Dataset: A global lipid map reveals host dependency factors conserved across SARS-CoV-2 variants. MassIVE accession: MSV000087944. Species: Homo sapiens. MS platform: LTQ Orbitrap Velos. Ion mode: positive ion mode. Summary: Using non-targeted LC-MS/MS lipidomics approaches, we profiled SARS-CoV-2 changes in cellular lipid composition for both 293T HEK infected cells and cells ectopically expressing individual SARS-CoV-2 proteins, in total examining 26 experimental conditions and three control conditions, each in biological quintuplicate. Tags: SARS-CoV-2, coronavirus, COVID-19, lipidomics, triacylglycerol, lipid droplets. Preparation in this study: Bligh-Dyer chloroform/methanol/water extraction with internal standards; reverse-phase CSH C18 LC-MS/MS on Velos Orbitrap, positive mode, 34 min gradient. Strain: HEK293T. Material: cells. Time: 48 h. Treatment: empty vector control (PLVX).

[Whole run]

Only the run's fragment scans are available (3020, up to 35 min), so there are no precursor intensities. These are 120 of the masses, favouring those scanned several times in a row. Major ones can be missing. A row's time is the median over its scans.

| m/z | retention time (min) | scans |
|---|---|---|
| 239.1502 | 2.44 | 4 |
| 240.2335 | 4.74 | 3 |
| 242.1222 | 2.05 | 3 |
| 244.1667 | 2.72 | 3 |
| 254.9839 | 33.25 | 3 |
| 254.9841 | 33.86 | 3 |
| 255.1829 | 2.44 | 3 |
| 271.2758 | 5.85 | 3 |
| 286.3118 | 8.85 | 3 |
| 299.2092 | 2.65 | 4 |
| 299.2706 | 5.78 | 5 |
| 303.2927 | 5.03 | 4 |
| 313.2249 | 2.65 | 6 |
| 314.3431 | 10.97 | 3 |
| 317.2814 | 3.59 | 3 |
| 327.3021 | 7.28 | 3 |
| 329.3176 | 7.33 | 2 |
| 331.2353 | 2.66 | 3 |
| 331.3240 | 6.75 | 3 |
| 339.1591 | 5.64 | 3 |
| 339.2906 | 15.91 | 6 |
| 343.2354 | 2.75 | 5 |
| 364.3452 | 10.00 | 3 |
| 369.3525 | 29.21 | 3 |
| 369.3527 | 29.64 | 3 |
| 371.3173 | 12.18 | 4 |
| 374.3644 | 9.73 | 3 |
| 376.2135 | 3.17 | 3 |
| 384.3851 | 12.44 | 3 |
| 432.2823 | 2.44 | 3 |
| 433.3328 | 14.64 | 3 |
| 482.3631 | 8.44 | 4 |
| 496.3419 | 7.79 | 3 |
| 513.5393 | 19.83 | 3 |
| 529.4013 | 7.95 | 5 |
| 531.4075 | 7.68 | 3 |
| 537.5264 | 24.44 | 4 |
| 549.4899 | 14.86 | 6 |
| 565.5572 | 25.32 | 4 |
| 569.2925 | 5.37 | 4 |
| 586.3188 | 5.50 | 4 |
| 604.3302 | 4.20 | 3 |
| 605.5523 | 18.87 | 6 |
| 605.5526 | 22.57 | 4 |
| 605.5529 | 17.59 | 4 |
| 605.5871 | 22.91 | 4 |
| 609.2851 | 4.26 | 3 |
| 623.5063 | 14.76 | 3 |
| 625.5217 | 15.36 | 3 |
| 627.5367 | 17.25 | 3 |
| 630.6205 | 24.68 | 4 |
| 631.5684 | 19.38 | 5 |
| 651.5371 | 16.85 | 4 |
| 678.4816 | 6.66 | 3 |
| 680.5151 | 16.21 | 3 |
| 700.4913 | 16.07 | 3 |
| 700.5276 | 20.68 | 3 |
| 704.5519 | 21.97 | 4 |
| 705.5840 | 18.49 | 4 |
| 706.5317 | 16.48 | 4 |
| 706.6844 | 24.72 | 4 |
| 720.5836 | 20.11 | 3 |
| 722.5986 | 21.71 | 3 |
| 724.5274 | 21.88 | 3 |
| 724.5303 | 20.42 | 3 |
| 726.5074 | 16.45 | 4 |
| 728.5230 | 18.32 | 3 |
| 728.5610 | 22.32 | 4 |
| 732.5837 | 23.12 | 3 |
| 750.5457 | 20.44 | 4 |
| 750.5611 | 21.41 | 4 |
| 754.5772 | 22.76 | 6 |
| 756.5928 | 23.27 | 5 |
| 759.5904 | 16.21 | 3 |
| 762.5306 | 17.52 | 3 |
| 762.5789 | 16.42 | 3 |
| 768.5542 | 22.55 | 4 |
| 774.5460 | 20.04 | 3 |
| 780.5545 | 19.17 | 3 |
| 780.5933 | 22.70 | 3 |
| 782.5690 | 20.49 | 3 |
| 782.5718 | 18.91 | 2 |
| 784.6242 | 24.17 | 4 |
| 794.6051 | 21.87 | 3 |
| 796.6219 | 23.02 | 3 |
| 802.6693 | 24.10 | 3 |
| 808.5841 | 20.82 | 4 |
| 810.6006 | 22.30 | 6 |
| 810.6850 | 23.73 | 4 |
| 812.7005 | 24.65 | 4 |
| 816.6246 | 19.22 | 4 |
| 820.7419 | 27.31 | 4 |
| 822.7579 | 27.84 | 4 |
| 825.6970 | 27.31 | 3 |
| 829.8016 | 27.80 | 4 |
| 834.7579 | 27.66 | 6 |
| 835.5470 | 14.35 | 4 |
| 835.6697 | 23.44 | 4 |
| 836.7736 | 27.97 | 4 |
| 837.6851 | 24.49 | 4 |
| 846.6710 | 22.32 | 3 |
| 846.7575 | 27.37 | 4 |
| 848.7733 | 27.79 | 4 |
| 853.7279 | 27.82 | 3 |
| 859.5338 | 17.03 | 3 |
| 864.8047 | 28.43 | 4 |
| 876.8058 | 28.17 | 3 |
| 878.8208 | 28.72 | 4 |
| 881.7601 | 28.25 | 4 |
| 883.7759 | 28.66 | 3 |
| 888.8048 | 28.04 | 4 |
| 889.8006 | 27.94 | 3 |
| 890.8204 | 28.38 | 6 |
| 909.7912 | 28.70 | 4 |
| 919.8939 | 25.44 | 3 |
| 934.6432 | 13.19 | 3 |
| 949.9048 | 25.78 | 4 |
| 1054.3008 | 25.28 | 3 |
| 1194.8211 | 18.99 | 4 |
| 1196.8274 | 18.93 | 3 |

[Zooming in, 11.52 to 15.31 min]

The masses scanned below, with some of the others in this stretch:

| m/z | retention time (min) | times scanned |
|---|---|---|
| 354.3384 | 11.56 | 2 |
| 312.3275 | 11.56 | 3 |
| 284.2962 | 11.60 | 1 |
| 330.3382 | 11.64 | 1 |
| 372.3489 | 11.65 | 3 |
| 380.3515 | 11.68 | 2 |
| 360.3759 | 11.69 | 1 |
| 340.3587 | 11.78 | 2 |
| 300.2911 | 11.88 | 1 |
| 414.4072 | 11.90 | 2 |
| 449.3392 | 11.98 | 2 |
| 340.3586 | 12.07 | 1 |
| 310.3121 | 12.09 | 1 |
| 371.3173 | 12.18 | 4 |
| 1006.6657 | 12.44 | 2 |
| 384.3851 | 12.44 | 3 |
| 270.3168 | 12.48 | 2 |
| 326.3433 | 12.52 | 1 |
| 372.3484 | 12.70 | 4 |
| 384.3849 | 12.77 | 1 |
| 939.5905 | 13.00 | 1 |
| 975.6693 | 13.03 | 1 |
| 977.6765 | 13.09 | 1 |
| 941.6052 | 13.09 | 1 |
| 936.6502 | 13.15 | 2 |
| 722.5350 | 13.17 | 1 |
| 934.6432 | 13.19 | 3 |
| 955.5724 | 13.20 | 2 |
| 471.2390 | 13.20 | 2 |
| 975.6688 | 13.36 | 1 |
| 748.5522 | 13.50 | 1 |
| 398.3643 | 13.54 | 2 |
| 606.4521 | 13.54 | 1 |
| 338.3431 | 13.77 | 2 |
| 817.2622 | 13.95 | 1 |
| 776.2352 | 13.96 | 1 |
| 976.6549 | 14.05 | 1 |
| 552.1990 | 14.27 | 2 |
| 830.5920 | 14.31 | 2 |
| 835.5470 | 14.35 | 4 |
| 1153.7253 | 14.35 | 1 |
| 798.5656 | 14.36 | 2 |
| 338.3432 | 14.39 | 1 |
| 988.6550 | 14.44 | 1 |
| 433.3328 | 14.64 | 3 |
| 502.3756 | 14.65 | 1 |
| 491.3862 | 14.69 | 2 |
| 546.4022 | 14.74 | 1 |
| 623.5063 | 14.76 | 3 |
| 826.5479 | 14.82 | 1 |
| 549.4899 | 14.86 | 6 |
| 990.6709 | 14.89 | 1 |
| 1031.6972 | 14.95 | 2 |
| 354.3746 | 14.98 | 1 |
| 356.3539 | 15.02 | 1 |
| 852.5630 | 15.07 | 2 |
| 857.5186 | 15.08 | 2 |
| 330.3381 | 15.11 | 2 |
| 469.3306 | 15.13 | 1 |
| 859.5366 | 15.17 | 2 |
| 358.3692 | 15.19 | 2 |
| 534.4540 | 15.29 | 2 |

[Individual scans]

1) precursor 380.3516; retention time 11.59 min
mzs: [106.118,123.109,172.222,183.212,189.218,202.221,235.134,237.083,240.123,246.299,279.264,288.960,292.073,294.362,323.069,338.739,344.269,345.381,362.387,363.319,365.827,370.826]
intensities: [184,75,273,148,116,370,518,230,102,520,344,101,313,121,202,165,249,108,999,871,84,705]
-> The ion is C22H47NNaO2+. This ion alone may not settle the call. Much of the strong signal is not assigned to this ion.

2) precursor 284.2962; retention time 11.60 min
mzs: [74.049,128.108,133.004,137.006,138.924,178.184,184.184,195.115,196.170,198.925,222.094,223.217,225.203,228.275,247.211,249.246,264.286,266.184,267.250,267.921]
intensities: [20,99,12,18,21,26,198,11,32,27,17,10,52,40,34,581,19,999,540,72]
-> Ion formula probably C18H38NO+. Much of the strong signal is not assigned to this ion.

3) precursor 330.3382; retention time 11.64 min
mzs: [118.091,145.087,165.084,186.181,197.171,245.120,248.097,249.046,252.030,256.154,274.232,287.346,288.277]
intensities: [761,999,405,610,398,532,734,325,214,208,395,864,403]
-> Ion formula probably C20H44NO2+. Much of the strong signal is not assigned to this ion.

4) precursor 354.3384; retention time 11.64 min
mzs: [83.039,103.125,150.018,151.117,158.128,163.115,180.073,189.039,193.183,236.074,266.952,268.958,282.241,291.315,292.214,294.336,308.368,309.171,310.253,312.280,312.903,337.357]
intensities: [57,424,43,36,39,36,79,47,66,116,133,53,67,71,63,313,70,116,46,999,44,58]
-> Ion formula probably C22H44NO2+. A better scan would help confirm this. Much of the strong signal is not assigned to this ion.

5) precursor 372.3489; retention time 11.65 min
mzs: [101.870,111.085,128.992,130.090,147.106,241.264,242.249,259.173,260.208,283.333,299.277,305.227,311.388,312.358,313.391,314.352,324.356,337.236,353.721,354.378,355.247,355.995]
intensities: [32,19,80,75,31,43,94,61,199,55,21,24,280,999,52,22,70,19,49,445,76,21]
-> The ion is C22H46NO3+. A better scan would help confirm this. Much of the strong signal is not assigned to this ion.

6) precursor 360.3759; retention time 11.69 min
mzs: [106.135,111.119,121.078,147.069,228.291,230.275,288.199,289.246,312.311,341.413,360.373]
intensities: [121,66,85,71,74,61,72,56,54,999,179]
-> Ion formula probably C22H48NO2+. The selected precursor is its M+2 isotope peak.

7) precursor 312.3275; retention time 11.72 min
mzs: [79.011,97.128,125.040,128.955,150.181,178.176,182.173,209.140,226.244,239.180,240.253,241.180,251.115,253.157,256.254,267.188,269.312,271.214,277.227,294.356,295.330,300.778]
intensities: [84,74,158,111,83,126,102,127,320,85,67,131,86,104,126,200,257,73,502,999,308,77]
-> Ion formula probably C20H42NO+. A better scan would help confirm this. Much of the strong signal is not assigned to this ion.

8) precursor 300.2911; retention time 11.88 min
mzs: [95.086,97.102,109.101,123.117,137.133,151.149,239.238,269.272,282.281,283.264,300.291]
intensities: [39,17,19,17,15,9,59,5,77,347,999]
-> The ion is C18H38NO2+. Estimated probability 1.00. Class: Organonitrogen compounds.
Assigned peaks: 300.291 C18H38NO2+ precursor; 283.264 C18H35O2+ (loss of NH3); 282.281 C18H36NO+ (loss of H2O); 239.238 C16H31O+ (loss of C2H7NO); 137.133 C10H17+; 123.117 C9H15+; 109.101 C8H13+; 97.102 C7H13+; 95.086 C7H11+

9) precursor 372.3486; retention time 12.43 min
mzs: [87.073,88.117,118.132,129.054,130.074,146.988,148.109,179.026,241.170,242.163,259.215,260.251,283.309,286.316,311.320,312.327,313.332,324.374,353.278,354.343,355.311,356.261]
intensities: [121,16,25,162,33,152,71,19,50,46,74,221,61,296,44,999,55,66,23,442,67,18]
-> The ion is C22H46NO3+. Estimated probability 0.97.
Assigned peaks: 312.327 C20H42NO+ (loss of C2H4O2); 260.251 C19H32+•; 129.054 C6H9O3+

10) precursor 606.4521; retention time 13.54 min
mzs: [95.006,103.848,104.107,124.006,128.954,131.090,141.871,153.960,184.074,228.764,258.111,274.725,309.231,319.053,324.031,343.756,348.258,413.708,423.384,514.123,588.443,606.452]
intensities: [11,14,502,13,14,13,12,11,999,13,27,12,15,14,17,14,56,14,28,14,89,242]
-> LPC 24:1, C32H64NO7P, [M+H]+; lysophosphatidylcholine by its class-specific fragments.
Assigned peaks: 606.452 C32H65NO7P+ precursor; 588.443 C32H63NO6P+ (loss of H2O); 184.074 C5H15NO4P+; 104.107 C5H14NO+

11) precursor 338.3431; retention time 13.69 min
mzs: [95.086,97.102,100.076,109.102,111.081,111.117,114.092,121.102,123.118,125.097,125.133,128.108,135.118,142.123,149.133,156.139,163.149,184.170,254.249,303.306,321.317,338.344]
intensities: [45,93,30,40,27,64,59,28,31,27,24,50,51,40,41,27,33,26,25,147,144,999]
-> C22H43NO, seen as [M+H]+: FA 22:1 amide.
Assigned peaks: 338.344 C22H44NO+ precursor; 321.317 C22H41O+ (loss of NH3); 303.306 C22H39+ (loss of H2O + NH3); 254.249 C16H32NO+ (loss of C6H12); 184.170 C11H22NO+ (loss of C11H22); 163.149 C12H19+; 156.139 C9H18NO+ (loss of C13H26); 149.133 C11H17+; 142.123 C8H16NO+ (loss of C14H28); 135.118 C10H15+; 128.108 C7H14NO+; 125.133 C9H17+; 125.097 C8H13O+; 123.118 C9H15+; 121.102 C9H13+; 114.092 C6H12NO+; 111.117 C8H15+; 111.081 C7H11O+; 109.102 C8H13+; 100.076 C5H10NO+; 97.102 C7H13+; 95.086 C7H11+

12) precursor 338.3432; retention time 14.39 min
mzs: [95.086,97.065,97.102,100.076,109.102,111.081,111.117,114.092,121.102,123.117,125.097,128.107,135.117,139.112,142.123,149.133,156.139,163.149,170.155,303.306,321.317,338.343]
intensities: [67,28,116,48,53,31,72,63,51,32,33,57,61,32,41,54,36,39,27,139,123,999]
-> Likely formula C22H43NO ([M+H]+, ion C22H44NO+). Estimated probability 0.97. Class: Fatty Acyls.
Assigned peaks: 338.343 C22H44NO+ precursor; 321.317 C22H41O+ (loss of NH3); 303.306 C22H39+ (loss of H2O + NH3); 170.155 C10H20NO+ (loss of C12H24); 163.149 C12H19+; 156.139 C9H18NO+ (loss of C13H26); 149.133 C11H17+; 142.123 C8H16NO+ (loss of C14H28); 139.112 C9H15O+ (loss of C13H29N); 135.117 C10H15+; 128.107 C7H14NO+; 125.097 C8H13O+; 123.117 C9H15+; 121.102 C9H13+; 114.092 C6H12NO+; 111.117 C8H15+; 111.081 C7H11O+; 109.102 C8H13+; 100.076 C5H10NO+; 97.102 C7H13+; 97.065 C6H9O+; 95.086 C7H11+

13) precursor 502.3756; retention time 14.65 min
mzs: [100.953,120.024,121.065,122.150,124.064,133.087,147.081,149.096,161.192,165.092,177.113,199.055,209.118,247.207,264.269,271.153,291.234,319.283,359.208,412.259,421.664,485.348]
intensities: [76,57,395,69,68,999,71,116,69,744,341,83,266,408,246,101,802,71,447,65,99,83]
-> The ion is C27H52NO7+. Estimated probability 1.00. Class: Benzene and substituted derivatives.
Assigned peaks: 485.348 C27H49O7+ (loss of NH3); 359.208 C18H31O7+ (loss of C9H21N); 264.269 C18H34N+; 247.207 C17H27O+; 209.118 C12H17O3+; 165.092 C10H13O2+; 149.096 C10H13O+; 147.081 C10H11O+; 121.065 C8H9O+

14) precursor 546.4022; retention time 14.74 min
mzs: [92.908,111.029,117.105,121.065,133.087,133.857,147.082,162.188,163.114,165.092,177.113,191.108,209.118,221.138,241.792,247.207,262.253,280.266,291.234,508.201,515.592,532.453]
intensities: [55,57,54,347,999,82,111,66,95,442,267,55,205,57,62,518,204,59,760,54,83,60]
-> The ion is C29H56NO8+. Estimated probability 1.00.
Assigned peaks: 291.234 C19H31O2+; 262.253 C18H32N+; 247.207 C17H27O+; 209.118 C12H17O3+; 191.108 C12H15O2+; 165.092 C10H13O2+; 147.082 C10H11O+; 121.065 C8H9O+; 111.029 C2H7O5+

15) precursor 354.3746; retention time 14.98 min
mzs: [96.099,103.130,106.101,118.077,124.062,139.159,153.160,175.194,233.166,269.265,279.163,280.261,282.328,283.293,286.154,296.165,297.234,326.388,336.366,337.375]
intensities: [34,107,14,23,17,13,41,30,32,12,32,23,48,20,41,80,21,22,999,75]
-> Ion formula probably C23H48NO+. A better scan would help confirm this.

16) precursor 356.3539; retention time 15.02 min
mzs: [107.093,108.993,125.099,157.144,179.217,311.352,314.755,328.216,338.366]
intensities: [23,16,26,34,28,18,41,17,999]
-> The ion is C22H46NO2+. Much of the strong signal is not assigned to this ion.

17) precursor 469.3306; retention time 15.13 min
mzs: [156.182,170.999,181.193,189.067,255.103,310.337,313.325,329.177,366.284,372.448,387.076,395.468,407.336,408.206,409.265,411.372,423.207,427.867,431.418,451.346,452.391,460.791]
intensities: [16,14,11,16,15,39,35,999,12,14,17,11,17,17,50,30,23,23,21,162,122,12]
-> Ion formula probably C28H46NaO4+. A better scan would help confirm this. Much of the strong signal is not assigned to this ion.

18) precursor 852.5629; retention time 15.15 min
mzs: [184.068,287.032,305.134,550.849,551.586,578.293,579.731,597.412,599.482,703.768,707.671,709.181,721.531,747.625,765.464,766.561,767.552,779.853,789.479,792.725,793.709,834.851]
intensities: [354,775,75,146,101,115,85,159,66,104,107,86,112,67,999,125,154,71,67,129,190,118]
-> Ion formula probably C43H83NO13P+. This ion alone may not settle the call. Much of the strong signal is not assigned to this ion.

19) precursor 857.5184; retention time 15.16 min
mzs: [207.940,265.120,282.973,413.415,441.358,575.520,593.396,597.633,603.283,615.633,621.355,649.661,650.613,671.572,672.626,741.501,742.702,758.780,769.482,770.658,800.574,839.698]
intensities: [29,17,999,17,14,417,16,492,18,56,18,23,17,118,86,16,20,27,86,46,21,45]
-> Likely the lipid PI 34:2 (C43H79O13P, [M+Na]+). A better scan would help confirm this. Estimated probability 0.71.

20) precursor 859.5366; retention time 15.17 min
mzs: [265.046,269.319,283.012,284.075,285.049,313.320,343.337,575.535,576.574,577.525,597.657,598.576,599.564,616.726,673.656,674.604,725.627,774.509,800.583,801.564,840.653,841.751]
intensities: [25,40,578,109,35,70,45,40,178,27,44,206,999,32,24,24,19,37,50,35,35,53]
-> Ion formula probably C45H80O13P+. A better scan would help confirm this. Estimated probability 0.73.
Assigned peaks: 599.564 C37H75O5+; 343.337 C25H43+

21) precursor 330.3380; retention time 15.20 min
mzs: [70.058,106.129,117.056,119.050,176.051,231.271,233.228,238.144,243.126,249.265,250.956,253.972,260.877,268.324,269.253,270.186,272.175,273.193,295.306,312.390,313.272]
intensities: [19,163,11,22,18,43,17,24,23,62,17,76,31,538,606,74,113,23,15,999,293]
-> Ion formula probably C20H44NO2+. Much of the strong signal is not assigned to this ion.

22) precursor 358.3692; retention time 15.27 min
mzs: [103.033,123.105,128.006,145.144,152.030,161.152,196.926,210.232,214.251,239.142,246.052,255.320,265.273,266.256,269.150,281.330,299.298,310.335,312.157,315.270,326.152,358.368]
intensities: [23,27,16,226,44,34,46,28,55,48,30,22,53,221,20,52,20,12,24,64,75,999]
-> Ion formula probably C22H48NO2+.

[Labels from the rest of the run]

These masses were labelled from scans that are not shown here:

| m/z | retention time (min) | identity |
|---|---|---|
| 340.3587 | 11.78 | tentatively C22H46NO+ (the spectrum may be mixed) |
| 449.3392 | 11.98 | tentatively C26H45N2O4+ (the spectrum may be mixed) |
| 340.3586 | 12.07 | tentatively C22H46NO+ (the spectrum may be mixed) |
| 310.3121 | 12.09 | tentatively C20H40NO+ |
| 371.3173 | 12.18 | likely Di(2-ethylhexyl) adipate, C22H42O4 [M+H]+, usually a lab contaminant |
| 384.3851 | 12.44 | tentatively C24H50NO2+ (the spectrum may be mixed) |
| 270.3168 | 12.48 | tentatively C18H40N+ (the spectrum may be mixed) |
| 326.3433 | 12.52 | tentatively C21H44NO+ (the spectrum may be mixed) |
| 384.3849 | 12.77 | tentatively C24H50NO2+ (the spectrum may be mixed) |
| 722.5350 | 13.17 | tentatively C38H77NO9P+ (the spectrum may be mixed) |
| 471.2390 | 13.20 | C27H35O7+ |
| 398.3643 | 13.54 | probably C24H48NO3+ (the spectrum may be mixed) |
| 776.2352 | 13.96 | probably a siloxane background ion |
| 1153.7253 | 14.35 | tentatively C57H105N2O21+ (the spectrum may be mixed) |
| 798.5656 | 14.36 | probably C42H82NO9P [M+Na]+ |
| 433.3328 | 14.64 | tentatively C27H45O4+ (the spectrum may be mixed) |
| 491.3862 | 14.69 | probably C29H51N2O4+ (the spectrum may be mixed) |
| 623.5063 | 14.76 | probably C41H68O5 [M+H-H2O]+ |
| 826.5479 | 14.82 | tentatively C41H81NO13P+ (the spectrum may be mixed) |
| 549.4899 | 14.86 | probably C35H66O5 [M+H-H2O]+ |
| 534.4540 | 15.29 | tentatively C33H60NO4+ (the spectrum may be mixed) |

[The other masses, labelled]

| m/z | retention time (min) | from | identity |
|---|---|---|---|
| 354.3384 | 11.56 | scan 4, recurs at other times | tentatively C22H44NO2+ (the spectrum may be mixed) (perhaps background, or a peak's tail) |
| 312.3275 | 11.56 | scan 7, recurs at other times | tentatively C20H42NO+ (the spectrum may be mixed) (perhaps background, or a peak's tail) |
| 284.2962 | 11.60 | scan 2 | tentatively C18H38NO+ (the spectrum may be mixed) |
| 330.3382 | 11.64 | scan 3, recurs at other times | tentatively C20H44NO2+ (the spectrum may be mixed) (perhaps background, or a peak's tail) |
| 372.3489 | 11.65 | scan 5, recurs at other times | probably C22H46NO3+ (the spectrum may be mixed) (perhaps background, or a peak's tail) |
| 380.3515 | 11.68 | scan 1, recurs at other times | probably C22H47NNaO2+ (the spectrum may be mixed) (perhaps background, or a peak's tail) |
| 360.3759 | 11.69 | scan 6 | perhaps an isotope peak of C22H48NO2+ |
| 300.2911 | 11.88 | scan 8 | C18H38NO2+ |
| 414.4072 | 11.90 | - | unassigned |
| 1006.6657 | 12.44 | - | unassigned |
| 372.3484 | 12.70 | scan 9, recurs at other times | C22H46NO3+ (perhaps background, or a peak's tail) |
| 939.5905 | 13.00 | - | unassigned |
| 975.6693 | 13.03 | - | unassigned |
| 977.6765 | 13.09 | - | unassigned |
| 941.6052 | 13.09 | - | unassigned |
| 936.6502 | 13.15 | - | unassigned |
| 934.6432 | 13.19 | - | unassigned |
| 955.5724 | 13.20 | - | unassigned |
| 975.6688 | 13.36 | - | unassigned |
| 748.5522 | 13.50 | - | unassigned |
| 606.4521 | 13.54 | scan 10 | LPC 24:1, C32H64NO7P [M+H]+ |
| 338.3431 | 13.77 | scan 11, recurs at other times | putatively FA 22:1 amide, C22H43NO [M+H]+, usually a lab contaminant (perhaps background, or a peak's tail) |
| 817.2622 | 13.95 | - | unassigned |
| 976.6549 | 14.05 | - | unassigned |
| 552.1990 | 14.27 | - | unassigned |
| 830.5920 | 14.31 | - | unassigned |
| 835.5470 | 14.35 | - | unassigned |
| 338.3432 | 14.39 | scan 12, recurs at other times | probably C22H43NO [M+H]+ (perhaps background, or a peak's tail) |
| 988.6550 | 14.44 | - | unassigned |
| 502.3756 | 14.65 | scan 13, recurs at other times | C27H52NO7+ (perhaps background, or a peak's tail) |
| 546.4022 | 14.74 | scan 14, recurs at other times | C29H56NO8+ (perhaps background, or a peak's tail) |
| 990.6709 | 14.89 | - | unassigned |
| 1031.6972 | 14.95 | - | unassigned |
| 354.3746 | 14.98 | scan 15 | tentatively C23H48NO+ |
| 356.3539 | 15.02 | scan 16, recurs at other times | probably C22H46NO2+ (the spectrum may be mixed) (perhaps background, or a peak's tail) |
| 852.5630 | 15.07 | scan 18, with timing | probably [M+NH4]+ of the molecule that gives 857.5186 (likely PI 34:2) |
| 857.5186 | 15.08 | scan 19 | likely PI 34:2, C43H79O13P [M+Na]+ |
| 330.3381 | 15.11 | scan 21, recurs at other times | tentatively C20H44NO2+ (the spectrum may be mixed) (perhaps background, or a peak's tail) |
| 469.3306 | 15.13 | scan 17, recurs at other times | tentatively C28H46NaO4+ (the spectrum may be mixed) (perhaps background, or a peak's tail) |
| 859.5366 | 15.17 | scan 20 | tentatively C45H80O13P+ |
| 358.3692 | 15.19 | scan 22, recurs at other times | tentatively C22H48NO2+ (perhaps background, or a peak's tail) |

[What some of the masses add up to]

- At 15.08 min, 2 masses probably come from one molecule, likely PI 34:2 (C43H79O13P): 857.5186 [M+Na]+ and 852.5630 [M+NH4]+.